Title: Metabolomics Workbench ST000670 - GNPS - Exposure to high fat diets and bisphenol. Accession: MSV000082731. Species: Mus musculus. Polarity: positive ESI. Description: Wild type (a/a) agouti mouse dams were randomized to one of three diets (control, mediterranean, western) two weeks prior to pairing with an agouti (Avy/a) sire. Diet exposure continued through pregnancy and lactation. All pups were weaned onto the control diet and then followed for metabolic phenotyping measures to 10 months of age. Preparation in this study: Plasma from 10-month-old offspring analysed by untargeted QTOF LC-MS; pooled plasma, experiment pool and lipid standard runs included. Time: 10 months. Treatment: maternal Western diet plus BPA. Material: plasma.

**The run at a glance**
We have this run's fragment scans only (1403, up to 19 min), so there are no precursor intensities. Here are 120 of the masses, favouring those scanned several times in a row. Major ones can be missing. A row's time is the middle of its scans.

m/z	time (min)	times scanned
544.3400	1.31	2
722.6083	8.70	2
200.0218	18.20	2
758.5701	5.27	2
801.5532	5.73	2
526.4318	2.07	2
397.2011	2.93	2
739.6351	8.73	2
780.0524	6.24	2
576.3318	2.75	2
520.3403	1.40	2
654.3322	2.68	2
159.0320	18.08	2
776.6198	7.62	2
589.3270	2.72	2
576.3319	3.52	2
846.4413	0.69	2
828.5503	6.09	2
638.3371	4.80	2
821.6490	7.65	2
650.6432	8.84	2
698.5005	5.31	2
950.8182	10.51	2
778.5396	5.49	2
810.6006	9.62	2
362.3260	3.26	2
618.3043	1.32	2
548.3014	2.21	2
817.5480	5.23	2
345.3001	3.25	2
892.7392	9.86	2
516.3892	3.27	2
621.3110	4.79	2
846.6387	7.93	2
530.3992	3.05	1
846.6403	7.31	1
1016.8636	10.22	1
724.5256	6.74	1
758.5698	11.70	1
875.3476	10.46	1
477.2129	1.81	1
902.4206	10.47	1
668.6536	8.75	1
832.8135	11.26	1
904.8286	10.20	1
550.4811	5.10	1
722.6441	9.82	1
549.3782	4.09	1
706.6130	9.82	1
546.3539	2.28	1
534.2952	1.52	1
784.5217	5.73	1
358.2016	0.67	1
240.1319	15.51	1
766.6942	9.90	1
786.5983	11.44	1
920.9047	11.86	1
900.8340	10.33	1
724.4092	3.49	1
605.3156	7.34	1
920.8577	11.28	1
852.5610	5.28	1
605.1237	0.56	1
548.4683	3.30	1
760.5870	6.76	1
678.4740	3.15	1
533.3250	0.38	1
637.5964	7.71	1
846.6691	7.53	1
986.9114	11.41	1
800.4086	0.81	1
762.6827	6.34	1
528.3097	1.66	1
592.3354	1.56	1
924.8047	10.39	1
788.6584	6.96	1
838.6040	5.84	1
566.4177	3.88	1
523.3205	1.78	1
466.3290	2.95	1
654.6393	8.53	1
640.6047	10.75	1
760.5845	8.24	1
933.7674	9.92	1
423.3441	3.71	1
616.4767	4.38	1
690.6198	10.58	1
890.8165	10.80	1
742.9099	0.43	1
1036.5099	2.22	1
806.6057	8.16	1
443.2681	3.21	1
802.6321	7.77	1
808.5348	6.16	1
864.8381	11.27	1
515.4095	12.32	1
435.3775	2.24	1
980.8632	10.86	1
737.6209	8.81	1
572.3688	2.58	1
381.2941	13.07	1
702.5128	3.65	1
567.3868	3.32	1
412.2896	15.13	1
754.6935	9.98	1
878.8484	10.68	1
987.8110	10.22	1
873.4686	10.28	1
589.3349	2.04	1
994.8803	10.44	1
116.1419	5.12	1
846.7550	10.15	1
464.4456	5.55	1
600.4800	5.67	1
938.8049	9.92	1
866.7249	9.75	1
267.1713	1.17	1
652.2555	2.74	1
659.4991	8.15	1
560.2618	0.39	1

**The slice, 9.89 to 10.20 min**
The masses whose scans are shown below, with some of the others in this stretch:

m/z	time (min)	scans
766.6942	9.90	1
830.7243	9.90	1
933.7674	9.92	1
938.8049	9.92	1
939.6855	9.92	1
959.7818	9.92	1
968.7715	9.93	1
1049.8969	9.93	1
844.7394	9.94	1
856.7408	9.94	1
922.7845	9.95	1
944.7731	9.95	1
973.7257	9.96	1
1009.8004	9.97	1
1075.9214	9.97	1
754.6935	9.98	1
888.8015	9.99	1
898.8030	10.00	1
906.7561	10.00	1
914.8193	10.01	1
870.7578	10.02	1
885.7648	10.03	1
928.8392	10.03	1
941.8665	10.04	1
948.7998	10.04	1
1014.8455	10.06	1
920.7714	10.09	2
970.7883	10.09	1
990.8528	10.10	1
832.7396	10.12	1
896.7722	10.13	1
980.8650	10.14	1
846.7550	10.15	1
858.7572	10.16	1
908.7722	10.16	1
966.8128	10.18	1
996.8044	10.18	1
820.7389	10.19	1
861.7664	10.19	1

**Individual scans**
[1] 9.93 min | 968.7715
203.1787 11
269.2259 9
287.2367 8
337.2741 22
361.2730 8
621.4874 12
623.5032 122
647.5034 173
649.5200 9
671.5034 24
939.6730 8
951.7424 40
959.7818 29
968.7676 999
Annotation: [M+NH4]+ of TG 60:12, C63H98O6 (rule-based lipid annotation). Only the total of carbons and double bonds is known.
Peak assignments: m/z 203.1787 C15H23+ | m/z 269.2259 C20H29+ | m/z 287.2367 C20H31O+ | m/z 337.2741 C21H37O3+ | m/z 361.2730 C23H37O3+ | m/z 621.4874 C41H65O4+ | m/z 623.5032 C41H67O4+ | m/z 647.5034 C43H67O4+ | m/z 649.5200 C43H69O4+ | m/z 671.5034 C45H67O4+ | m/z 951.7424 C63H99O6+ (loss of NH3) | m/z 968.7676 C63H102NO6+ precursor

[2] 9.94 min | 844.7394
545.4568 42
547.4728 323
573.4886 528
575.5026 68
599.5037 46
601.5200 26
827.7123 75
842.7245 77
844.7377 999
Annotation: triacylglycerol; TG 50:4; C53H94O6; [M+NH4]+. Sum composition; the individual chains are not resolved.
Peak assignments: m/z 545.4568 C35H61O4+ | m/z 547.4728 C35H63O4+ | m/z 573.4886 C37H65O4+ | m/z 575.5026 C37H67O4+ | m/z 599.5037 C39H67O4+ | m/z 601.5200 C39H69O4+ | m/z 827.7123 C53H95O6+ (loss of NH3) | m/z 844.7377 C53H98NO6+ precursor

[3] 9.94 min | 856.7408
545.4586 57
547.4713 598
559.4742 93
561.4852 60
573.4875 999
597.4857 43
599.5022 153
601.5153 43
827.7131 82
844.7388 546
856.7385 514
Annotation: Ion formula C54H98NO6+; adduct and structure open. Estimated probability 0.99. Likely class: Glycerolipids.
Peak assignments: m/z 545.4586 C35H61O4+ | m/z 547.4713 C35H63O4+ | m/z 559.4742 C36H63O4+ | m/z 561.4852 C36H65O4+ | m/z 573.4875 C37H65O4+ | m/z 597.4857 C39H65O4+ | m/z 599.5022 C39H67O4+ | m/z 601.5153 C39H69O4+ | m/z 827.7131 C53H95O6+ (loss of CH3N) | m/z 856.7385 C54H98NO6+ precursor

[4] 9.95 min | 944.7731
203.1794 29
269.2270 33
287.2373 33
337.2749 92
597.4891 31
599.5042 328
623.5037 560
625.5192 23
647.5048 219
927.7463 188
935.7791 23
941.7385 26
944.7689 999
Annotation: [M+NH4]+ of TG 58:10, C61H98O6 (rule-based lipid annotation). Only the total of carbons and double bonds is known.
Peak assignments: m/z 203.1794 C15H23+ | m/z 269.2270 C20H29+ | m/z 287.2373 C20H31O+ | m/z 337.2749 C21H37O3+ | m/z 597.4891 C39H65O4+ | m/z 599.5042 C39H67O4+ | m/z 623.5037 C41H67O4+ | m/z 625.5192 C41H69O4+ | m/z 647.5048 C43H67O4+ | m/z 927.7463 C61H99O6+ (loss of NH3) | m/z 944.7689 C61H102NO6+ precursor

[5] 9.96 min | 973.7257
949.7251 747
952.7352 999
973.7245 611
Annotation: Elutes with scan 1, and the two masses fit one molecule, C63H98O6, as [M+NH4]+ there and [M+Na]+ here. So this ion is probably C63H98NaO6+.

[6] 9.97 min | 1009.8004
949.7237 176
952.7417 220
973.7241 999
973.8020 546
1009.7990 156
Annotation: Best ion formula, uncertain: C65H105N2O6+. Another ion of the same compound would help confirm this.

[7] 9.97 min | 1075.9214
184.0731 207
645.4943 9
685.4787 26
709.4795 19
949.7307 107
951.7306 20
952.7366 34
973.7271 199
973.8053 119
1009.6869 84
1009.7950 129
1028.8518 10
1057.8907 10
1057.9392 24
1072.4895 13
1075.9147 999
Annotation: Best ion formula, uncertain: C65H124N2O7P+.

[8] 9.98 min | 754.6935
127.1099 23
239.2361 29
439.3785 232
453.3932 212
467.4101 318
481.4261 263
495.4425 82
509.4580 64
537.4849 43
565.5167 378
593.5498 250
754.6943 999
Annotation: triacylglycerol; TG 43:0; C46H88O6; [M+NH4]+. Only the total of carbons and double bonds is known.
Peak assignments: m/z 239.2361 C16H31O+ | m/z 439.3785 C27H51O4+ | m/z 453.3932 C28H53O4+ | m/z 467.4101 C29H55O4+ | m/z 481.4261 C30H57O4+ | m/z 495.4425 C31H59O4+ | m/z 509.4580 C32H61O4+ | m/z 537.4849 C34H65O4+ | m/z 565.5167 C36H69O4+ | m/z 593.5498 C38H73O4+ | m/z 754.6943 C46H92NO6+ precursor

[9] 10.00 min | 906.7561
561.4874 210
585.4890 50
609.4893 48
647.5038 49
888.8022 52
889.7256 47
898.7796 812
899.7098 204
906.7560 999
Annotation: Ion formula C58H100NO6+; adduct and structure open.

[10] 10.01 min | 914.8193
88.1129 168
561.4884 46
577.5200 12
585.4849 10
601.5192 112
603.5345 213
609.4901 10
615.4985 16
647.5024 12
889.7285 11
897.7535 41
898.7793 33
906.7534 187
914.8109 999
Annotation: Best ion formula, uncertain: C58H108NO6+. Estimated probability 0.75.
Peak assignments: m/z 561.4884 C36H65O4+ | m/z 577.5200 C37H69O4+ | m/z 585.4849 C38H65O4+ | m/z 601.5192 C39H69O4+ | m/z 603.5345 C39H71O4+ | m/z 615.4985 C39H67O5+ | m/z 914.8109 C58H108NO6+ precursor

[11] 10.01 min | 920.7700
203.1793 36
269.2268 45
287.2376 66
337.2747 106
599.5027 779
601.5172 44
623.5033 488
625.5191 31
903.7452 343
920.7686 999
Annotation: [M+NH4]+ of TG 56:8, C59H98O6 (rule-based lipid annotation).
Peak assignments: m/z 203.1793 C15H23+ | m/z 269.2268 C20H29+ | m/z 287.2376 C20H31O+ | m/z 337.2747 C21H37O3+ | m/z 599.5027 C39H67O4+ | m/z 601.5172 C39H69O4+ | m/z 623.5033 C41H67O4+ | m/z 625.5191 C41H69O4+ | m/z 903.7452 C59H99O6+ (loss of NH3) | m/z 920.7686 C59H102NO6+ precursor

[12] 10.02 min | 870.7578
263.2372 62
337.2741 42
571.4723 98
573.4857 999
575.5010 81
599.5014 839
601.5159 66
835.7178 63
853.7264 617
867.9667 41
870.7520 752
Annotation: Lipid: TG 52:5 (C55H96O6, [M+NH4]+).
Peak assignments: m/z 263.2372 C18H31O+ | m/z 337.2741 C21H37O3+ | m/z 571.4723 C37H63O4+ | m/z 573.4857 C37H65O4+ | m/z 575.5010 C37H67O4+ | m/z 599.5014 C39H67O4+ | m/z 601.5159 C39H69O4+ | m/z 835.7178 C55H95O5+ (loss of H2O + NH3) | m/z 853.7264 C55H97O6+ (loss of NH3) | m/z 870.7520 C55H100NO6+ precursor

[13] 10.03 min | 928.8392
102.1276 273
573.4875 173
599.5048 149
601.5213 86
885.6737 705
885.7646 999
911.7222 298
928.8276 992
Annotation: Ion formula C59H110NO6+; adduct and structure open. This scan alone may not settle the call.

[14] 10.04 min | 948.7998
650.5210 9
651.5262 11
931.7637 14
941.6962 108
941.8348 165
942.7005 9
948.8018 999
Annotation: Best ion formula, uncertain: C61H106NO6+.

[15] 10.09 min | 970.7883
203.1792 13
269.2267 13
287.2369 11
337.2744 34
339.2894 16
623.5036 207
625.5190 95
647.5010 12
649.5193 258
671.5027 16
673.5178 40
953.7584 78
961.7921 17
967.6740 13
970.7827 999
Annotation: triacylglycerol; TG 60:11; C63H100O6; [M+NH4]+. Only the total of carbons and double bonds is known.
Peak assignments: m/z 203.1792 C15H23+ | m/z 269.2267 C20H29+ | m/z 287.2369 C20H31O+ | m/z 337.2744 C21H37O3+ | m/z 339.2894 C21H39O3+ | m/z 623.5036 C41H67O4+ | m/z 625.5190 C41H69O4+ | m/z 647.5010 C43H67O4+ | m/z 649.5193 C43H69O4+ | m/z 671.5027 C45H67O4+ | m/z 673.5178 C45H69O4+ | m/z 953.7584 C63H101O6+ (loss of NH3) | m/z 970.7827 C63H104NO6+ precursor

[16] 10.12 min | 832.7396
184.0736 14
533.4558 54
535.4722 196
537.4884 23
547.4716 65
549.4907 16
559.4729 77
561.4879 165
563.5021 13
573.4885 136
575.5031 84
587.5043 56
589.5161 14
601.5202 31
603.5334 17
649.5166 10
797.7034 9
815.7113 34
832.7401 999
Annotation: Level 3: TG 49:3 | C52H94O6 | [M+NH4]+. Sum composition; the individual chains are not resolved.
Peak assignments: m/z 533.4558 C34H61O4+ | m/z 535.4722 C34H63O4+ | m/z 537.4884 C34H65O4+ | m/z 547.4716 C35H63O4+ | m/z 549.4907 C35H65O4+ | m/z 559.4729 C36H63O4+ | m/z 561.4879 C36H65O4+ | m/z 563.5021 C36H67O4+ | m/z 573.4885 C37H65O4+ | m/z 575.5031 C37H67O4+ | m/z 587.5043 C38H67O4+ | m/z 589.5161 C38H69O4+ | m/z 601.5202 C39H69O4+ | m/z 603.5334 C39H71O4+ | m/z 797.7034 C52H93O5+ (loss of H2O + NH3) | m/z 815.7113 C52H95O6+ (loss of NH3) | m/z 832.7401 C52H98NO6+ precursor

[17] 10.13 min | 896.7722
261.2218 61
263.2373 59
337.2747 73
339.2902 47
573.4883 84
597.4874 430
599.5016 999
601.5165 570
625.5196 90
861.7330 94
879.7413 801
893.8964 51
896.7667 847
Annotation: Lipid: TG 54:6 (C57H98O6, [M+NH4]+). Sum composition; the individual chains are not resolved.
Peak assignments: m/z 261.2218 C18H29O+ | m/z 263.2373 C18H31O+ | m/z 337.2747 C21H37O3+ | m/z 339.2902 C21H39O3+ | m/z 573.4883 C37H65O4+ | m/z 597.4874 C39H65O4+ | m/z 599.5016 C39H67O4+ | m/z 601.5165 C39H69O4+ | m/z 625.5196 C41H69O4+ | m/z 861.7330 C57H97O5+ (loss of H2O + NH3) | m/z 879.7413 C57H99O6+ (loss of NH3) | m/z 896.7667 C57H102NO6+ precursor

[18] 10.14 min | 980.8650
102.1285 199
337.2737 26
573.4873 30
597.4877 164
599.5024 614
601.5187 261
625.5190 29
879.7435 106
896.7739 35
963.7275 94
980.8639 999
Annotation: Ion formula C63H114NO6+; adduct and structure open. Estimated probability 1.00. Likely class: Glycerolipids.
Peak assignments: m/z 337.2737 C21H37O3+ | m/z 573.4873 C37H65O4+ | m/z 597.4877 C39H65O4+ | m/z 599.5024 C39H67O4+ | m/z 601.5187 C39H69O4+ | m/z 625.5190 C41H69O4+ | m/z 879.7435 C57H99O6+ | m/z 896.7739 C57H102NO6+ (loss of C6H12) | m/z 980.8639 C63H114NO6+ precursor

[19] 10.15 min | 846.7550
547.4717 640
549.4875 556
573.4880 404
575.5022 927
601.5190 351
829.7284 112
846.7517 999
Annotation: [M+NH4]+ of TG 50:3, C53H96O6 (rule-based lipid annotation). Only the total of carbons and double bonds is known.
Peak assignments: m/z 547.4717 C35H63O4+ | m/z 549.4875 C35H65O4+ | m/z 573.4880 C37H65O4+ | m/z 575.5022 C37H67O4+ | m/z 601.5190 C39H69O4+ | m/z 829.7284 C53H97O6+ (loss of NH3) | m/z 846.7517 C53H100NO6+ precursor

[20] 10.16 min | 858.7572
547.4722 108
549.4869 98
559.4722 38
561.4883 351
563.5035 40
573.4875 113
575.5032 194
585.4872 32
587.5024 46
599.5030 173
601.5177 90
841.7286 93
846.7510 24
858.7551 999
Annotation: Lipid: TG 51:4 (C54H96O6, [M+NH4]+).
Peak assignments: m/z 547.4722 C35H63O4+ | m/z 549.4869 C35H65O4+ | m/z 559.4722 C36H63O4+ | m/z 561.4883 C36H65O4+ | m/z 563.5035 C36H67O4+ | m/z 573.4875 C37H65O4+ | m/z 575.5032 C37H67O4+ | m/z 585.4872 C38H65O4+ | m/z 587.5024 C38H67O4+ | m/z 599.5030 C39H67O4+ | m/z 601.5177 C39H69O4+ | m/z 841.7286 C54H97O6+ (loss of NH3) | m/z 858.7551 C54H100NO6+ precursor

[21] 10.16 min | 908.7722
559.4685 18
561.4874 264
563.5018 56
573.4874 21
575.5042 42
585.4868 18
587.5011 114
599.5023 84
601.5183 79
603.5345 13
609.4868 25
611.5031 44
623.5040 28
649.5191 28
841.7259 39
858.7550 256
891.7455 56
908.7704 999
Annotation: Ion formula C58H102NO6+; adduct and structure open. Estimated probability 0.95. Likely class: Glycerolipids.
Peak assignments: m/z 559.4685 C36H63O4+ | m/z 561.4874 C36H65O4+ | m/z 563.5018 C36H67O4+ | m/z 573.4874 C37H65O4+ | m/z 575.5042 C37H67O4+ | m/z 585.4868 C38H65O4+ | m/z 587.5011 C38H67O4+ | m/z 599.5023 C39H67O4+ | m/z 601.5183 C39H69O4+ | m/z 603.5345 C39H71O4+ | m/z 609.4868 C40H65O4+ | m/z 611.5031 C40H67O4+ | m/z 623.5040 C41H67O4+ | m/z 649.5191 C43H69O4+ | m/z 841.7259 C54H97O6+ (loss of C4H5N) | m/z 858.7550 C54H100NO6+ (loss of C4H2) | m/z 891.7455 C58H99O6+ (loss of NH3) | m/z 908.7704 C58H102NO6+ precursor

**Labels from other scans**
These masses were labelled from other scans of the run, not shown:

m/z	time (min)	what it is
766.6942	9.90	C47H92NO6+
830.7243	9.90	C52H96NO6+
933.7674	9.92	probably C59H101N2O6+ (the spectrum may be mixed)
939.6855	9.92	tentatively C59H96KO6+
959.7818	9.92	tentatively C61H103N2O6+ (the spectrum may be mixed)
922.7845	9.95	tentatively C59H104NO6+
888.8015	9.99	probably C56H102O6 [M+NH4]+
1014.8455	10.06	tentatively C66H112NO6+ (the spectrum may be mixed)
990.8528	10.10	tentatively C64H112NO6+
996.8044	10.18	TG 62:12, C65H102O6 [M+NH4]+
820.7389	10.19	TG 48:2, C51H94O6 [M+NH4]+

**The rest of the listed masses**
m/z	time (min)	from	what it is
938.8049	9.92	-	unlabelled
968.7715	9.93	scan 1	TG 60:12, C63H98O6 [M+NH4]+
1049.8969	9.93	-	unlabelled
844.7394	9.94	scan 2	TG 50:4, C53H94O6 [M+NH4]+
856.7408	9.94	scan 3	C54H98NO6+
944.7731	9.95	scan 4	TG 58:10, C61H98O6 [M+NH4]+
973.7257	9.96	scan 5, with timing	probably [M+Na]+ of the molecule that gives 968.7715 (TG 60:12)
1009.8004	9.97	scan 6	tentatively C65H105N2O6+
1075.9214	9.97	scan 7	tentatively C65H124N2O7P+
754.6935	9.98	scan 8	TG 43:0, C46H88O6 [M+NH4]+
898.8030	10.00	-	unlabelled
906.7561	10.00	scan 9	probably C58H100NO6+
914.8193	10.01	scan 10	tentatively C58H108NO6+
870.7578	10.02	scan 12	TG 52:5, C55H96O6 [M+NH4]+
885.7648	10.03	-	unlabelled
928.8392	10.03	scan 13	probably C59H110NO6+
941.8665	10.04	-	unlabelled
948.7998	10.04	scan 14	tentatively C61H106NO6+
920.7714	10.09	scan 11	TG 56:8, C59H98O6 [M+NH4]+
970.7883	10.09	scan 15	TG 60:11, C63H100O6 [M+NH4]+
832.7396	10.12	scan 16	TG 49:3, C52H94O6 [M+NH4]+
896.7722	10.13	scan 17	TG 54:6, C57H98O6 [M+NH4]+
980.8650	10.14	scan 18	C63H114NO6+
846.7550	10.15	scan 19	TG 50:3, C53H96O6 [M+NH4]+
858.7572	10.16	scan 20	TG 51:4, C54H96O6 [M+NH4]+
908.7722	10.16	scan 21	C58H102NO6+
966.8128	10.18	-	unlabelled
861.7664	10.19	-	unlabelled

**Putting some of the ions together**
- At 9.93 min, 2 masses probably come from one molecule, TG 60:12 (C63H98O6): 968.7715 [M+NH4]+ and 973.7257 [M+Na]+.